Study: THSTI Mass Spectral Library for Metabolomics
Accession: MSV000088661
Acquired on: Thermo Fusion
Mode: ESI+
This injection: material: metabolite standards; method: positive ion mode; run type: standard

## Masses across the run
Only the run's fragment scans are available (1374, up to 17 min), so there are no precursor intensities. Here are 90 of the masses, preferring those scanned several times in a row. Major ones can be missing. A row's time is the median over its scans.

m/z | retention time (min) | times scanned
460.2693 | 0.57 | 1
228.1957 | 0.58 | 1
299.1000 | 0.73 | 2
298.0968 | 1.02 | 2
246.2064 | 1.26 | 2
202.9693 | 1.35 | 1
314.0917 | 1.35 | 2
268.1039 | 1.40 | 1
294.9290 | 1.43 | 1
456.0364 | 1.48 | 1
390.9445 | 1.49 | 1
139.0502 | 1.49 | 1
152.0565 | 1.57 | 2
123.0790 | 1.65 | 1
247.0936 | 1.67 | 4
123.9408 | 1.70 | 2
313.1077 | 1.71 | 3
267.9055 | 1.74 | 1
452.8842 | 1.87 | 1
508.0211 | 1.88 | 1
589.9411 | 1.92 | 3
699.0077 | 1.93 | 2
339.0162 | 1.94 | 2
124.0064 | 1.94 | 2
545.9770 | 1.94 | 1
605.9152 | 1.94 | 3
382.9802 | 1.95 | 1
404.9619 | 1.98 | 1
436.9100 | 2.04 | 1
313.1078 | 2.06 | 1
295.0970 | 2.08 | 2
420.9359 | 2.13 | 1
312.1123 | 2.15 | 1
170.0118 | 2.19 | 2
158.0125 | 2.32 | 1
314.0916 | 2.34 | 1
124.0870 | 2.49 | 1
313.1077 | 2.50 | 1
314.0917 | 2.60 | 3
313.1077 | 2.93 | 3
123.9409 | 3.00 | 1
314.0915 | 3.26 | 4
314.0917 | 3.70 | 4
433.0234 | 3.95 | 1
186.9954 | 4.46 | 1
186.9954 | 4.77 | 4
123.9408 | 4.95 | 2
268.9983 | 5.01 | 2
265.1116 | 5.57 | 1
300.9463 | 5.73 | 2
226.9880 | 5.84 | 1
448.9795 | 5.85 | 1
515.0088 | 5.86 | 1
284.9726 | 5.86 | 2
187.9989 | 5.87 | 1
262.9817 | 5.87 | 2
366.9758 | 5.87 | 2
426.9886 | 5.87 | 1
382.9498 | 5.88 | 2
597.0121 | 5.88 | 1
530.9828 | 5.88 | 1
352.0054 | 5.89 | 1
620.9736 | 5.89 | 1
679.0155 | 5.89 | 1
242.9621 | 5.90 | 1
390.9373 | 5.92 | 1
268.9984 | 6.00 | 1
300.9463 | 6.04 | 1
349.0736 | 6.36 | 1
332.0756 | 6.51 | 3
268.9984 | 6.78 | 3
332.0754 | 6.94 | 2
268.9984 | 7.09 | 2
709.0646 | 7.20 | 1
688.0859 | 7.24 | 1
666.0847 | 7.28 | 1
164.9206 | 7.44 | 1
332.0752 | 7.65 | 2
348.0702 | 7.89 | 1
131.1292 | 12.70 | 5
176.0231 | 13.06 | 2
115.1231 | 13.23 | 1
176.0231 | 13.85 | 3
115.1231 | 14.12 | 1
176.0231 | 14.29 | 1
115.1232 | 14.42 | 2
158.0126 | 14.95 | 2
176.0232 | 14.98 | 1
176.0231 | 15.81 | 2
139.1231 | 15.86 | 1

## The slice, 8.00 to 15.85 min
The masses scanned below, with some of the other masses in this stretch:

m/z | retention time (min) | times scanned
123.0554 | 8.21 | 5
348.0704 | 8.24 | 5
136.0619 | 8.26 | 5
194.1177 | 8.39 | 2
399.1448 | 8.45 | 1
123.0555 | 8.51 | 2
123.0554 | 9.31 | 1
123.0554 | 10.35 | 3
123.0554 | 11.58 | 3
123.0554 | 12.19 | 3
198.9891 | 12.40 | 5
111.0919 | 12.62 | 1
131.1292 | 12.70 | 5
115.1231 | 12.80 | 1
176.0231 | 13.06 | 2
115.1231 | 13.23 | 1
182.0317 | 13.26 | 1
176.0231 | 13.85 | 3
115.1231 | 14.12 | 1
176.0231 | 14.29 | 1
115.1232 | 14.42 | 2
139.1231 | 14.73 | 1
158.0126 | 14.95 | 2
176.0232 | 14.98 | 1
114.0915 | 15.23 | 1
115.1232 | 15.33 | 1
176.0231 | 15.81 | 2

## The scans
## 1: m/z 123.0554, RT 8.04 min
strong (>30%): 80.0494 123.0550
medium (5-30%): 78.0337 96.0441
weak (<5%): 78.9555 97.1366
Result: [M+H]+ of C6H6N2O, probably Nicotinamide, NC(=O)c1cccnc1.
Peaks: 78.0337: C5H4N+ (CH3NO lost); 80.0494: C5H6N+ (HNCO lost); 96.0441: C5H6NO+ (HCN lost); 123.0550: C6H7N2O+ (precursor)
Structure candidates for C6H6N2O [M+H]+, most likely first: Nicotinamide, NC(=O)c1cccnc1 (0.89); not listed (0.11)

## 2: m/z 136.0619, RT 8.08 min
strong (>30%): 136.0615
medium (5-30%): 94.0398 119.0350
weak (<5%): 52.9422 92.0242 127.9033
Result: Composition C5H6N5+; not identified further. Likely class: Imidazopyrimidines.
Peaks: 92.0242: C4H2N3+ (CH4N2 lost); 94.0398: C4H4N3+ (CH2N2 lost); 119.0350: C5H3N4+ (NH3 lost); 136.0615: C5H6N5+ (precursor)

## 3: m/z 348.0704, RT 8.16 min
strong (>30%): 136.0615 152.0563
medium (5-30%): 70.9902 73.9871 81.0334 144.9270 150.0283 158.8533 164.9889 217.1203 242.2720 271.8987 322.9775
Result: Likely 3'-AMP, Nc1ncnc2c1ncn2C1OC(CO)C(OP(=O)(O)O)C1O or a close isomer (C10H14N5O7P, [M+H]+).
Peaks: 73.9871: CNO3+; 81.0334: C5H5O+; 136.0615: C5H6N5+; 152.0563: C5H6N5O+
Structure candidates for C10H14N5O7P [M+H]+, most likely first: 3'-AMP, Nc1ncnc2c1ncn2C1OC(CO)C(OP(=O)(O)O)C1O (0.36); 2'-Adenylic acid, Nc1ncnc2c1ncn2C1OC(CO)C(O)C1OP(=O)(O)O (0.14); adenosine 5'-monophosphate, Nc1ncnc2c1ncn2C1OC(COP(=O)(O)O)C(O)C1O (0.05); not listed (0.45)

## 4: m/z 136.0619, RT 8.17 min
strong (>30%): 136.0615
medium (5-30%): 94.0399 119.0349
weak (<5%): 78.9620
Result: Composition C5H6N5+; not identified further.
Peaks: 94.0399: C4H4N3+ (CH2N2 lost); 119.0349: C5H3N4+ (NH3 lost); 136.0615: C5H6N5+ (precursor)

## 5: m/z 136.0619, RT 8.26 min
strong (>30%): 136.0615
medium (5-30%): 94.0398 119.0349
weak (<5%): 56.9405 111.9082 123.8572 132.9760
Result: Composition C5H6N5+; not identified further.
Peaks: 94.0398: C4H4N3+ (CH2N2 lost); 119.0349: C5H3N4+ (NH3 lost); 136.0615: C5H6N5+ (precursor)

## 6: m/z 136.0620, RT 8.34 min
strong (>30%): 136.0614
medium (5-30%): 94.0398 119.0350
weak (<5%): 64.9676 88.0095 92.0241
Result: Composition C5H6N5+; not identified further.
Peaks: 92.0241: C4H2N3+ (CH4N2 lost); 94.0398: C4H4N3+ (CH2N2 lost); 119.0350: C5H3N4+ (NH3 lost); 136.0614: C5H6N5+ (precursor)

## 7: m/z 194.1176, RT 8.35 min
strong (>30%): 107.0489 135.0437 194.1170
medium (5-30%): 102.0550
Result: Composition C11H16NO2+; not identified further.
Peaks: 102.0550: C4H8NO2+ (C7H8 lost); 107.0489: C7H7O+ (C4H9NO lost); 135.0437: C8H7O2+ (C3H9N lost); 194.1170: C11H16NO2+ (precursor)

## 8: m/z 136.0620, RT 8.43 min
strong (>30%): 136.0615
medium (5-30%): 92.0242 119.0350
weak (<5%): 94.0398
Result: Composition C5H6N5+; not identified further. May be an in-source fragment.
Peaks: 92.0242: C4H2N3+ (CH4N2 lost); 94.0398: C4H4N3+ (CH2N2 lost); 119.0350: C5H3N4+ (NH3 lost); 136.0615: C5H6N5+ (precursor)

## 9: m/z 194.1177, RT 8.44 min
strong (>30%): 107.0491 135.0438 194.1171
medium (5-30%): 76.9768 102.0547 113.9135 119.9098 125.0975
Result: Composition C11H16NO2+; not identified further.
Peaks: 102.0547: C4H8NO2+ (C7H8 lost); 107.0491: C7H7O+ (C4H9NO lost); 135.0438: C8H7O2+ (C3H9N lost); 194.1171: C11H16NO2+ (precursor)

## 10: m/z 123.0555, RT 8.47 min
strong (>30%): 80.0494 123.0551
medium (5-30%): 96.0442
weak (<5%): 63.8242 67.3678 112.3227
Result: [M+H]+ of C6H6N2O; a weak lead is Nicotinamide, NC(=O)c1cccnc1 or something close to it. Likely class: Pyridines and derivatives.
Peaks: 80.0494: C5H6N+ (HNCO lost); 96.0442: C5H6NO+ (HCN lost); 123.0551: C6H7N2O+ (precursor)
Structure candidates for C6H6N2O [M+H]+, most likely first: Nicotinamide, NC(=O)c1cccnc1 (0.44); Isonicotinamide, NC(=O)c1ccncc1 (0.08); not listed (0.48)

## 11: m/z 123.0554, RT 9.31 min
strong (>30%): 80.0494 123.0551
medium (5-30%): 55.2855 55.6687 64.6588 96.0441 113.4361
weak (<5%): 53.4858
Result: [M+H]+ of C6H6N2O; a weak lead is Nicotinamide, NC(=O)c1cccnc1 or something close to it. Likely class: Pyridines and derivatives.
Peaks: 80.0494: C5H6N+ (HNCO lost); 96.0441: C5H6NO+ (HCN lost); 123.0551: C6H7N2O+ (precursor)
Structure candidates for C6H6N2O [M+H]+, most likely first: Nicotinamide, NC(=O)c1cccnc1 (0.44); Isonicotinamide, NC(=O)c1ccncc1 (0.08); not listed (0.48)

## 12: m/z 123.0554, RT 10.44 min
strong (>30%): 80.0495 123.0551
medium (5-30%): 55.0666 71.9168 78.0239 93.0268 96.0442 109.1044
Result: Tentatively Nicotinamide, NC(=O)c1cccnc1 (C6H6N2O, [M+H]+). This scan alone may not settle the call.
Peaks: 80.0495: C5H6N+ (HNCO lost); 96.0442: C5H6NO+ (HCN lost); 123.0551: C6H7N2O+ (precursor)
Structure candidates for C6H6N2O [M+H]+, most likely first: Nicotinamide, NC(=O)c1cccnc1 (0.57); Isonicotinamide, NC(=O)c1ccncc1 (0.28); not listed (0.15)

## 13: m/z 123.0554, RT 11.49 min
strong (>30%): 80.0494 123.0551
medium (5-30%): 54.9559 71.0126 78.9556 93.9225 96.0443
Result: Tentatively Nicotinamide, NC(=O)c1cccnc1 (C6H6N2O, [M+H]+).
Peaks: 80.0494: C5H6N+ (HNCO lost); 96.0443: C5H6NO+ (HCN lost); 123.0551: C6H7N2O+ (precursor)
Structure candidates for C6H6N2O [M+H]+, most likely first: Nicotinamide, NC(=O)c1cccnc1 (0.61); Isonicotinamide, NC(=O)c1ccncc1 (0.33); not listed (0.06)

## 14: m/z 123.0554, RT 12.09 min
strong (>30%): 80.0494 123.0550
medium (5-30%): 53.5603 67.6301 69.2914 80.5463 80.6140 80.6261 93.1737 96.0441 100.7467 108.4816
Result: [M+H]+ of C6H6N2O; a weak lead is Nicotinamide, NC(=O)c1cccnc1 or something close to it.
Peaks: 80.0494: C5H6N+ (HNCO lost); 96.0441: C5H6NO+ (HCN lost); 123.0550: C6H7N2O+ (precursor)
Structure candidates for C6H6N2O [M+H]+, most likely first: Nicotinamide, NC(=O)c1cccnc1 (0.44); Isonicotinamide, NC(=O)c1ccncc1 (0.08); not listed (0.48)

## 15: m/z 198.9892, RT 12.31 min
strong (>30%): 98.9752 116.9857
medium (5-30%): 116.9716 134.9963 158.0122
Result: Reads as calcium adduct ion (CaC4H8O5Na+).

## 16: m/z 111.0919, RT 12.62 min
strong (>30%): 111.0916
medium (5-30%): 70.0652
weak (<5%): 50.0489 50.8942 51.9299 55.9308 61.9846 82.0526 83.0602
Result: Composition C6H11N2+; not identified further. This scan alone may not settle the call.
Peaks: 70.0652: C4H8N+ (C2H3N lost); 83.0602: C4H7N2+ (C2H4 lost); 111.0916: C6H11N2+ (precursor)

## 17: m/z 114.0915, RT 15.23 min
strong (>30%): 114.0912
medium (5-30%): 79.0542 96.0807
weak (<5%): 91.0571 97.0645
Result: Ion C6H12NO+, likely [M+H]+ of C6H11NO; structure open.
Peaks: 79.0542: C6H7+ (H2O + NH3 lost); 96.0807: C6H10N+ (H2O lost); 97.0645: C6H9O+ (NH3 lost); 114.0912: C6H12NO+ (precursor)
Structure candidates for C6H11NO [M+H]+, most likely first: Caprolactam, OC1=NCCCCC1 (0.43); Cyclohexanone oxime, ON=C1CCCCC1 (0.13); not listed (0.44)

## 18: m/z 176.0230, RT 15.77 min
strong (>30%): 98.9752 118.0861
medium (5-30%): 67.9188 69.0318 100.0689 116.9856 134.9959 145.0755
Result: Not annotated.

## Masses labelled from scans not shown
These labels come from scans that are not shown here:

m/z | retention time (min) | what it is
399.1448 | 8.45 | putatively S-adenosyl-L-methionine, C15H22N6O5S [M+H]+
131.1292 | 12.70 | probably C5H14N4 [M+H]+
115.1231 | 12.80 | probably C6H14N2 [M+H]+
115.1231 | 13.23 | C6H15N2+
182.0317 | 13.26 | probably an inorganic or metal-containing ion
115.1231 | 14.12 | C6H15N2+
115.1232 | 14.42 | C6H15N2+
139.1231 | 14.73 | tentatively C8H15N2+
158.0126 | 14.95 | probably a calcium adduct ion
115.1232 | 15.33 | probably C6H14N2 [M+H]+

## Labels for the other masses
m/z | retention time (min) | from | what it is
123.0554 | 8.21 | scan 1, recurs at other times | likely Nicotinamide, C6H6N2O [M+H]+ (perhaps background, or a peak's tail)
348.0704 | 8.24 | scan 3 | likely 3'-AMP or an isomer, C10H14N5O7P [M+H]+
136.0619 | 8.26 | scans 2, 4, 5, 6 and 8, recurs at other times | C5H6N5+ (perhaps background, or a peak's tail)
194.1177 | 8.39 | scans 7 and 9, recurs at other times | C11H16NO2+ (perhaps background, or a peak's tail)
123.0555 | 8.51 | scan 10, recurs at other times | tentatively Nicotinamide or an isomer, C6H6N2O [M+H]+ (perhaps background, or a peak's tail)
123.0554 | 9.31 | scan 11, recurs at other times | tentatively Nicotinamide or an isomer, C6H6N2O [M+H]+ (perhaps background, or a peak's tail)
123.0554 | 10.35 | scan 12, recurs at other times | tentatively Nicotinamide, C6H6N2O [M+H]+ (perhaps background, or a peak's tail)
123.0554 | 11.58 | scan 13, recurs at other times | tentatively Nicotinamide, C6H6N2O [M+H]+ (perhaps background, or a peak's tail)
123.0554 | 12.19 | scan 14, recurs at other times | tentatively Nicotinamide or an isomer, C6H6N2O [M+H]+ (perhaps background, or a peak's tail)
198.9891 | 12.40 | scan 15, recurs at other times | probably a calcium adduct ion (perhaps background, or a peak's tail)
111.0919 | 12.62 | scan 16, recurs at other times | probably C6H11N2+ (perhaps background, or a peak's tail)
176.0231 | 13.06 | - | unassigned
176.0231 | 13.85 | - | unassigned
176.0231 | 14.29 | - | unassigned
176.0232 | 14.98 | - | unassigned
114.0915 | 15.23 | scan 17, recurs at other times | probably C6H11NO [M+H]+ (perhaps background, or a peak's tail)
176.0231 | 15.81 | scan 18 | unassigned